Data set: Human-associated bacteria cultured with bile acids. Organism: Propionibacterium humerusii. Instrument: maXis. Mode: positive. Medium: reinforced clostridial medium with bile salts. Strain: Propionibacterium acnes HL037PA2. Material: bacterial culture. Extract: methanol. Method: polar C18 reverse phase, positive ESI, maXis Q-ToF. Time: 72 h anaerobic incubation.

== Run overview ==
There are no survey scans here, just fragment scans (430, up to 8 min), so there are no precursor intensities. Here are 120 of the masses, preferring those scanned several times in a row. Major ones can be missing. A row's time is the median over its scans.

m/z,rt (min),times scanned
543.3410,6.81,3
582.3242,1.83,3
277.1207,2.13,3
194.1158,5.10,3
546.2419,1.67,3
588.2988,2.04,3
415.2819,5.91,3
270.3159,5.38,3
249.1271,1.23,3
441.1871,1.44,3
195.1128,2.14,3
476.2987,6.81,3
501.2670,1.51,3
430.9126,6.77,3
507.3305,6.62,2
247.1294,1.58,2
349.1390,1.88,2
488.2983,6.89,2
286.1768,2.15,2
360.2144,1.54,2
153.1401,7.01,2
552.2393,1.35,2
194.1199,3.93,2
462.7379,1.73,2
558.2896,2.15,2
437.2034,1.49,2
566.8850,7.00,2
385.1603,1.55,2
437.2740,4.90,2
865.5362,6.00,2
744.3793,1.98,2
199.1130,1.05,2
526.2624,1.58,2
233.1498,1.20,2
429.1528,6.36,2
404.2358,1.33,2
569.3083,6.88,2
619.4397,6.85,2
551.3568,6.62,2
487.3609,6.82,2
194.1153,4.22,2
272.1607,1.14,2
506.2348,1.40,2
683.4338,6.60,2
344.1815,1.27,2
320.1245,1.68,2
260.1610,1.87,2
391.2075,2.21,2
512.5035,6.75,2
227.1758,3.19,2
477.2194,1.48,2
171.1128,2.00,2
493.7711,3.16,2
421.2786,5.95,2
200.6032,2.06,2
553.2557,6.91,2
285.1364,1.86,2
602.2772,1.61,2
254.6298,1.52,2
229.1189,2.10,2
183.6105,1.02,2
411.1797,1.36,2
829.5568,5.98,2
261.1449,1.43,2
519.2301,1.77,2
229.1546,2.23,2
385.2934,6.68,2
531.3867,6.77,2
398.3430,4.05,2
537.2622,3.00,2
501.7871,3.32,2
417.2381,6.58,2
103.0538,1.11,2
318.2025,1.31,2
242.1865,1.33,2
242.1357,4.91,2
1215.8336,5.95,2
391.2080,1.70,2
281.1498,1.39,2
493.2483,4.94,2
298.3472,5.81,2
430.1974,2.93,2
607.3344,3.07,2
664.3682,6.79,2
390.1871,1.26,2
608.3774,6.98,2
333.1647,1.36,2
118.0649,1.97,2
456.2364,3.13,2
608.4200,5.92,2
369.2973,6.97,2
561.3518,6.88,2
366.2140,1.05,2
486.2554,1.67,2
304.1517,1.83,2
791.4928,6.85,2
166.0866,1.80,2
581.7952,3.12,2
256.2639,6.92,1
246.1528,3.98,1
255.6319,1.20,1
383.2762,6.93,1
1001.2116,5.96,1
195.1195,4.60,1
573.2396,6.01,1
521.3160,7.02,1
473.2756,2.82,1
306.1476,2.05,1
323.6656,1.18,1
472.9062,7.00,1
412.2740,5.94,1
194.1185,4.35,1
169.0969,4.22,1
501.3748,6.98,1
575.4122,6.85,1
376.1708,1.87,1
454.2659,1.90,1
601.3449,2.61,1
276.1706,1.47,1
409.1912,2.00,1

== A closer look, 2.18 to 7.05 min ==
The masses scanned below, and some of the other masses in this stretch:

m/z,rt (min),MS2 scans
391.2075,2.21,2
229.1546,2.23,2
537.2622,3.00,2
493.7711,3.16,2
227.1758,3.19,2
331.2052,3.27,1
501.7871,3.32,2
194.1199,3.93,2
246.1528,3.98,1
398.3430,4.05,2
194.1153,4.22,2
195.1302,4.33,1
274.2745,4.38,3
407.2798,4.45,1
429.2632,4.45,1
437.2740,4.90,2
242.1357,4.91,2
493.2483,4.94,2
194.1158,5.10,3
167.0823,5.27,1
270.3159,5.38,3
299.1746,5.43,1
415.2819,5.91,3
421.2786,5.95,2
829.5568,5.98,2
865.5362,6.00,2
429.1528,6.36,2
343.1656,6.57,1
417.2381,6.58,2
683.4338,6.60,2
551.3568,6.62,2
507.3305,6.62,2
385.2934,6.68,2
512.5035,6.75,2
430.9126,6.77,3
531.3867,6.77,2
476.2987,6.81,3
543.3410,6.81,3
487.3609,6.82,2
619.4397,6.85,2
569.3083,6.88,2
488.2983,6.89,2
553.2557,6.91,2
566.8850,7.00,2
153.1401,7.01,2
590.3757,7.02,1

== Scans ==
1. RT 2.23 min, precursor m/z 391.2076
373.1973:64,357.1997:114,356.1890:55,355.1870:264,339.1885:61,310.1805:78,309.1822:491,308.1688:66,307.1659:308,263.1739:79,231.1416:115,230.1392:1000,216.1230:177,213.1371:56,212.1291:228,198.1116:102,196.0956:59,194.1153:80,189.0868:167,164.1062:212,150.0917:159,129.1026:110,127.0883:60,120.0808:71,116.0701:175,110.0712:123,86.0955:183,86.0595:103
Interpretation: Ion C17H31N2O8+, likely [M+H]+ of C17H30N2O8; structure open. A better scan would help confirm this. Confidence 0.87.
Structure candidates for C17H30N2O8 [M+H]+, most likely first: CC(C)CC(NCC(=O)C(O)C(O)C(O)CO)C(=O)N1CCCC1C(=O)O (in silico) (0.16) | none of these (0.84)
Assigned peaks: 373.1973 C17H29N2O7+ | 355.1870 C17H27N2O6+ | 309.1822 C16H25N2O4+ | 307.1659 C16H23N2O4+ | 263.1739 C15H23N2O2+ | 230.1392 C11H20NO4+ | 216.1230 C10H18NO4+ | 212.1291 C11H18NO3+ | 198.1116 C10H16NO3+ | 196.0956 C10H14NO3+ | 189.0868 C7H13N2O4+ | 164.1062 C10H14NO+ | 150.0917 C9H12NO+ | 129.1026 C6H13N2O+ | 120.0808 C8H10N+ | 116.0701 C5H10NO2+ | 86.0955 C5H12N+ | 86.0595 C4H8NO+

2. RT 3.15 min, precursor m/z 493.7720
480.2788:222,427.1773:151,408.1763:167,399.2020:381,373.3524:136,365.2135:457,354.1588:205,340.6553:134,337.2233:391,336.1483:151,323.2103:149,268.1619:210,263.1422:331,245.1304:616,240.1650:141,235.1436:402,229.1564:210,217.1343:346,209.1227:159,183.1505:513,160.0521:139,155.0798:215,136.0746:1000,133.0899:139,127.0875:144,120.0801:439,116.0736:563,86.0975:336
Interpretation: By mass alone: 127.0875 C6H11N2O+, 120.0801 C8H10N+.

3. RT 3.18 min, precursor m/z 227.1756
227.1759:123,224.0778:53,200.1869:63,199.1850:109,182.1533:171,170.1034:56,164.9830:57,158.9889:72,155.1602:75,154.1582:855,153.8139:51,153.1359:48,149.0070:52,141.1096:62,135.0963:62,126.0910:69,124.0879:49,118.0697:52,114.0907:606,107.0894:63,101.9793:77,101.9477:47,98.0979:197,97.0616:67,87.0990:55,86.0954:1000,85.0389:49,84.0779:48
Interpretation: Composition C12H23N2O2+; not identified further. Confidence 0.98. Likely class: Carboxylic acids and derivatives. A better scan would help confirm this.
Assigned peaks: 227.1759 C12H23N2O2+ precursor | 182.1533 C11H20NO+ | 154.1582 C10H20N+ | 126.0910 C7H12NO+ | 114.0907 C6H12NO+ | 86.0954 C5H12N+ | 85.0389 C3H5N2O+

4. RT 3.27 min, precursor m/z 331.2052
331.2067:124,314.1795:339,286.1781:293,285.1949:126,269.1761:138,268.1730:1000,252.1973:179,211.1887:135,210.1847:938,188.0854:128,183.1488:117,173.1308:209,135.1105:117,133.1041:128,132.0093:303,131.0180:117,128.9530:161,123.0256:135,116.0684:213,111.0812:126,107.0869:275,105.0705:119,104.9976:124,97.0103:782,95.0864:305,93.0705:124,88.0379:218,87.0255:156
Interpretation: Candidate ion formulas, none certain: C16H31N2O3S+, score 0.75. The first would be C16H30N2O3S as [M+H]+. Assuming C16H31N2O3S+: fragment formulas: 314.1795 C16H28NO3S+, 268.1730 C15H26NOS+, 210.1847 C13H24NO+, 183.1488 C10H19N2O+, 133.1041 C7H17S+, 123.0256 C7H7S+, 111.0812 C7H11O+, 105.0705 C8H9+, 97.0103 C5H5S+, 95.0864 C7H11+, 93.0705 C7H9+, 87.0255 C4H7S+. Neutral losses: NH3 to 314.1795.

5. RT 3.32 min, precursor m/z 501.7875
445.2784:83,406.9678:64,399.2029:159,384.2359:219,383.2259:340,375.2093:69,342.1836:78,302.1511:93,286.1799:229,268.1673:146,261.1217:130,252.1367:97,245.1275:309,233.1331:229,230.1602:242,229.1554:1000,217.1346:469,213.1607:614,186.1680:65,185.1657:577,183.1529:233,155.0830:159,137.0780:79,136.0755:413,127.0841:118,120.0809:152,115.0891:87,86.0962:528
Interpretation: By mass alone: 120.0809 C8H10N+, 86.0962 C5H12N+.

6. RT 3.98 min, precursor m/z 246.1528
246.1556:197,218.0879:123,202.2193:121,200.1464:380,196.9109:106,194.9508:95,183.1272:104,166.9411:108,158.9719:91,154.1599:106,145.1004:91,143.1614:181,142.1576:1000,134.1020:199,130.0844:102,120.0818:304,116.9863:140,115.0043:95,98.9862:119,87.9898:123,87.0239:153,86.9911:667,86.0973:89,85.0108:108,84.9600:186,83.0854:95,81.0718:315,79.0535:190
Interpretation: Best ion formula, uncertain: C12H24NO2S+.

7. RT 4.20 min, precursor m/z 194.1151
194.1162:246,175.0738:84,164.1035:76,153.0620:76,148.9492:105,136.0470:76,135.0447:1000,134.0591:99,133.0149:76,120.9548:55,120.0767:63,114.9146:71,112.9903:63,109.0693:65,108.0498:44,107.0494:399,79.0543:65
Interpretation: Unknown.

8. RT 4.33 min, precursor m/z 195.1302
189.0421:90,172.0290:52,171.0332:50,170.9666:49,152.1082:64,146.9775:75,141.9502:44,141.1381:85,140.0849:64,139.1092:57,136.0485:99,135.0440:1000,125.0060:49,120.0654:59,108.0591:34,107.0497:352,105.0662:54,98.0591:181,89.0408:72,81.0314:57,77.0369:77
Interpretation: Unassigned.

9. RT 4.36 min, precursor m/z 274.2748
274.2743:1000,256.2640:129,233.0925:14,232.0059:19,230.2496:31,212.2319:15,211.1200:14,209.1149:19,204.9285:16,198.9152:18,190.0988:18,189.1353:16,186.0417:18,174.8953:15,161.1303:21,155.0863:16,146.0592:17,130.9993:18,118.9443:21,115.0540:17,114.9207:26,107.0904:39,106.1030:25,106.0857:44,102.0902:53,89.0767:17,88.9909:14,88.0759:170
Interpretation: Tentatively Lauryldiethanolamine, CCCCCCCCCCCCN(CCO)CCO or a related isomer (C16H35NO2, [M+H]+).

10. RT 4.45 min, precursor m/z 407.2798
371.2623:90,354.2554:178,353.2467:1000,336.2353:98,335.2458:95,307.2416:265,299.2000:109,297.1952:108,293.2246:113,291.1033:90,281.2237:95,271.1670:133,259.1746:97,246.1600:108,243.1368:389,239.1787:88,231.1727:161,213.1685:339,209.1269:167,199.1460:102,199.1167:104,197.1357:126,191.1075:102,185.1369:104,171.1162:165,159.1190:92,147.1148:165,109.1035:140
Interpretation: Tentatively 3-alpha-7-beta-12-keto, CC(CCC(=O)O)C1CCC2C3C(O)CC4CC(O)CCC4(C)C3CC(=O)C12C (C24H38O5, [M+H]+).

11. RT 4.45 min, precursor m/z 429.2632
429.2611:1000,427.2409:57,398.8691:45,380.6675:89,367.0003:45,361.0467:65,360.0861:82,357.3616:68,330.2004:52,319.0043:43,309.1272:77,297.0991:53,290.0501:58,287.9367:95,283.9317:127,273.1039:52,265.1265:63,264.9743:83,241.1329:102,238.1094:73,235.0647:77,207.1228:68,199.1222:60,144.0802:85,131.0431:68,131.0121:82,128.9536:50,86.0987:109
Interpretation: Comes out with scan 10, and the two masses fit one molecule, C24H38O5, as [M+H]+ there and [M+Na]+ here. So this ion is probably C24H38NaO5+.

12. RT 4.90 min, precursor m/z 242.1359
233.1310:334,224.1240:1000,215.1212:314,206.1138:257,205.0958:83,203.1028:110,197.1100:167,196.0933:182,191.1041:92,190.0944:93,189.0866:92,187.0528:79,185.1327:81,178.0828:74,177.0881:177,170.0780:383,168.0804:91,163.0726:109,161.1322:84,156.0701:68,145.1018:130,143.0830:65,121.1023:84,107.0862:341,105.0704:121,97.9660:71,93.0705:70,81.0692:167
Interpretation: Neutral losses: 2 H2O to 206.1138, C2H6O to 196.0933.

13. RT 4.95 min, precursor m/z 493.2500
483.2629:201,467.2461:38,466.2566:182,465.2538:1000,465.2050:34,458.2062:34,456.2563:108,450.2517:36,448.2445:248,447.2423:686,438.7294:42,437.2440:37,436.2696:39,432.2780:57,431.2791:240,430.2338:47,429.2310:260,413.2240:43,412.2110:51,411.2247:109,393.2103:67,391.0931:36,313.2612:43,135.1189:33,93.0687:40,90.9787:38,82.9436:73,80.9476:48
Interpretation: Neutral losses: CO to 465.2538, CH2O2 to 447.2423.

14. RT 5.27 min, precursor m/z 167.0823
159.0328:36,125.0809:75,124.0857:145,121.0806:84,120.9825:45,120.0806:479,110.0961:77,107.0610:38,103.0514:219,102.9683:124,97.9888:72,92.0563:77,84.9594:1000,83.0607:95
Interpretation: By mass alone: 120.0806 C8H10N+, 83.0607 C4H7N2+.

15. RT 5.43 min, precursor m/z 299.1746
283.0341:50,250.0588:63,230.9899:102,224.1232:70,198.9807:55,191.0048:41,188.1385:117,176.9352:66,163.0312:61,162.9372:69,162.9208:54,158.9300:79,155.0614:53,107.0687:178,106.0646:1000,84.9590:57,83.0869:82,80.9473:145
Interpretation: Best ion formula, uncertain: C18H23N2O2+. A better scan would help confirm this. Confidence 0.78.
Assigned peaks: 106.0646 C7H8N+

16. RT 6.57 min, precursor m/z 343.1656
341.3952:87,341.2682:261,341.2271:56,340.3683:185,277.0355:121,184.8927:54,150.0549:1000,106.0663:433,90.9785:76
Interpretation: Ion C19H23N2O4+, likely [M+H]+ of C19H22N2O4; structure open.

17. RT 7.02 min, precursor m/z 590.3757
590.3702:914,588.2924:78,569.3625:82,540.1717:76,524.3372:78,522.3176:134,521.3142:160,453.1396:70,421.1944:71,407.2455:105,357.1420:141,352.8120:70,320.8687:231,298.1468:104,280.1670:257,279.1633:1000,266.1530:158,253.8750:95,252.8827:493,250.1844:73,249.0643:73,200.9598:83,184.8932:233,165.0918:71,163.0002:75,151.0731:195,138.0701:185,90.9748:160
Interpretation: By mass alone: 165.0918 C10H13O2+.

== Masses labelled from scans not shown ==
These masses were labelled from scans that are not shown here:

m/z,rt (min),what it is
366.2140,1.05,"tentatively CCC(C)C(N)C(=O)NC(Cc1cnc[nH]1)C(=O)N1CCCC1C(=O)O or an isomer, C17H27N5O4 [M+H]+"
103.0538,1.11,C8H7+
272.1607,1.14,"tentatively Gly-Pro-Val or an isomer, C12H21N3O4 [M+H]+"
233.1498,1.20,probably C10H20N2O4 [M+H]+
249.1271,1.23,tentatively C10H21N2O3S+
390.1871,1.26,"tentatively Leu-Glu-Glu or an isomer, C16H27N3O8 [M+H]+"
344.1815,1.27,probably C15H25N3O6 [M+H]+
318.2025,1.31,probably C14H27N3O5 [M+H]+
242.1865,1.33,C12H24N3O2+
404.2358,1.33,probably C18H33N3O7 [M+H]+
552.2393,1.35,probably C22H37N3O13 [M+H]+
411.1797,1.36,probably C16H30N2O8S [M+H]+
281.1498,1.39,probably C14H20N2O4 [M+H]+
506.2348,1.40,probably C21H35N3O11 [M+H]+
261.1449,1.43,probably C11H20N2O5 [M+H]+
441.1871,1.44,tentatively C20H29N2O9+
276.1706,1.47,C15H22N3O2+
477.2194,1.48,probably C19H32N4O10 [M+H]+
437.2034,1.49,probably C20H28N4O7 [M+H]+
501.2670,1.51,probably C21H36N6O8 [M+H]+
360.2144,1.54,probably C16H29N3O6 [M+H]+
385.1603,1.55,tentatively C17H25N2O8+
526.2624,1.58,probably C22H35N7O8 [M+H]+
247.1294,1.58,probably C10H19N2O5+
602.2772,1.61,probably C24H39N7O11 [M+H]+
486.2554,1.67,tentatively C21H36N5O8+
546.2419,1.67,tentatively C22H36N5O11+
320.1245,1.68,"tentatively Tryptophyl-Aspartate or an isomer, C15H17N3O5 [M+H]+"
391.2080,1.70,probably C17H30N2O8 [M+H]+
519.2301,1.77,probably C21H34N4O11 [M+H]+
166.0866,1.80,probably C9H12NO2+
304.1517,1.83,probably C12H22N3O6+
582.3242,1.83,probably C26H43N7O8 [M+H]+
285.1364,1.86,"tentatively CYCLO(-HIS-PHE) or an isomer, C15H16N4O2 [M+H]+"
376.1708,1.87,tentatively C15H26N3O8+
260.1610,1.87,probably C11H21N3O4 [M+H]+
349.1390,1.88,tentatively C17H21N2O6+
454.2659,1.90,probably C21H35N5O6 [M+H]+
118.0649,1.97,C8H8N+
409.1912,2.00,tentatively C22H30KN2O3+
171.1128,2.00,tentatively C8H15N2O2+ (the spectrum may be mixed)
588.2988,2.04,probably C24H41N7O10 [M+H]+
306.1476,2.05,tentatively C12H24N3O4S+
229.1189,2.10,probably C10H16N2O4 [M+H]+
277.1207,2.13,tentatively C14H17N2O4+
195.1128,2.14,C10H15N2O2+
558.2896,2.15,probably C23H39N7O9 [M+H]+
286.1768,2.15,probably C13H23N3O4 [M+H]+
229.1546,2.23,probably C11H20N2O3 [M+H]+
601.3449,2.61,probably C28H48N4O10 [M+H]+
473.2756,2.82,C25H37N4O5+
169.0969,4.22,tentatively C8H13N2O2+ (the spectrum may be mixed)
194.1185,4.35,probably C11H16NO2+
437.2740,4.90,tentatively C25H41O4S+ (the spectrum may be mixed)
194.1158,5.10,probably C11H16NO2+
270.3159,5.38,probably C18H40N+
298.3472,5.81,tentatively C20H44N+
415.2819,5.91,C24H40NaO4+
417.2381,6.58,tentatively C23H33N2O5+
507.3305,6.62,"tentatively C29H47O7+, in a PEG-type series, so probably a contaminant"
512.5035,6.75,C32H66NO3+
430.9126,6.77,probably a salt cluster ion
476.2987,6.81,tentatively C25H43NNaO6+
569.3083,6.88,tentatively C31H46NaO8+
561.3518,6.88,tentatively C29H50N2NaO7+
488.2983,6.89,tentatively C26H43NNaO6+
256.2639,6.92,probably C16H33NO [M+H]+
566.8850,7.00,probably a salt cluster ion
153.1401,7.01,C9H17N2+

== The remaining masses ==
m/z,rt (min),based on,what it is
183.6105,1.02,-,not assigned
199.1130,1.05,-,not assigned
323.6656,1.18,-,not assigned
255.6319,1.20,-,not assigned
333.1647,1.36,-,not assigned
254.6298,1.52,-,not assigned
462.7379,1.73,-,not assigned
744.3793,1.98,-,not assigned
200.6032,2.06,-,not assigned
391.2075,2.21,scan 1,probably C17H30N2O8 [M+H]+
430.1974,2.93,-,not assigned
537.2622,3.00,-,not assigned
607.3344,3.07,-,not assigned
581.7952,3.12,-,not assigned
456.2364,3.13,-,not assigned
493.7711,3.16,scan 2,not assigned
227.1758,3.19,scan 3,probably C12H23N2O2+
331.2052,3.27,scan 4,not assigned
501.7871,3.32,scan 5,not assigned
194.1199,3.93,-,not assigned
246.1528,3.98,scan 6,tentatively C12H24NO2S+
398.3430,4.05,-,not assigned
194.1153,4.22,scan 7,not assigned
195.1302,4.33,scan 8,not assigned
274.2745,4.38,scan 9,"tentatively Lauryldiethanolamine or an isomer, C16H35NO2 [M+H]+, usually a lab contaminant"
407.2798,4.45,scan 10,"tentatively 3-alpha-7-beta-12-keto, C24H38O5 [M+H]+"
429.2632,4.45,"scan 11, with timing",probably [M+Na]+ of the molecule that gives 407.2798 (tentatively 3-alpha-7-beta-12-keto)
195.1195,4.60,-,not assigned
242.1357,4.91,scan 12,not assigned
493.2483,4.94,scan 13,not assigned
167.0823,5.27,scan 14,not assigned
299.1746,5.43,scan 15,tentatively C18H23N2O2+
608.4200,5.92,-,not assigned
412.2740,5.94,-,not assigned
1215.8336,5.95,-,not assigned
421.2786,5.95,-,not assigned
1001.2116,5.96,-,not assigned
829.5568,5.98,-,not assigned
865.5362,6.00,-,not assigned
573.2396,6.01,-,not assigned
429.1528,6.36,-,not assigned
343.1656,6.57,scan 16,probably C19H22N2O4 [M+H]+
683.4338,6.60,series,"likely a PEG-type polymer or detergent, in a series with steps of C2H4O"
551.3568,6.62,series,"likely a PEG-type polymer or detergent, in a series with steps of C2H4O"
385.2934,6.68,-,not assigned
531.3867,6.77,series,"likely a PEG-type polymer or detergent, in a series with steps of C2H4O"
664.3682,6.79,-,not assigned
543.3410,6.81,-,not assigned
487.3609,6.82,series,"likely a PEG-type polymer or detergent, in a series with steps of C2H4O"
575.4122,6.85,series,"likely a PEG-type polymer or detergent, in a series with steps of C2H4O"
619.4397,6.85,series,"likely a PEG-type polymer or detergent, in a series with steps of C2H4O"
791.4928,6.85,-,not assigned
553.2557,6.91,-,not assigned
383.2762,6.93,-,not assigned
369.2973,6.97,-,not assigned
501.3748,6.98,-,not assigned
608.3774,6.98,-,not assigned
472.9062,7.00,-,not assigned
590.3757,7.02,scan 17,not assigned
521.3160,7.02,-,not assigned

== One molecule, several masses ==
- At 4.45 min, 2 masses probably come from one molecule, tentatively 3-alpha-7-beta-12-keto (C24H38O5): 407.2798 [M+H]+ and 429.2632 [M+Na]+.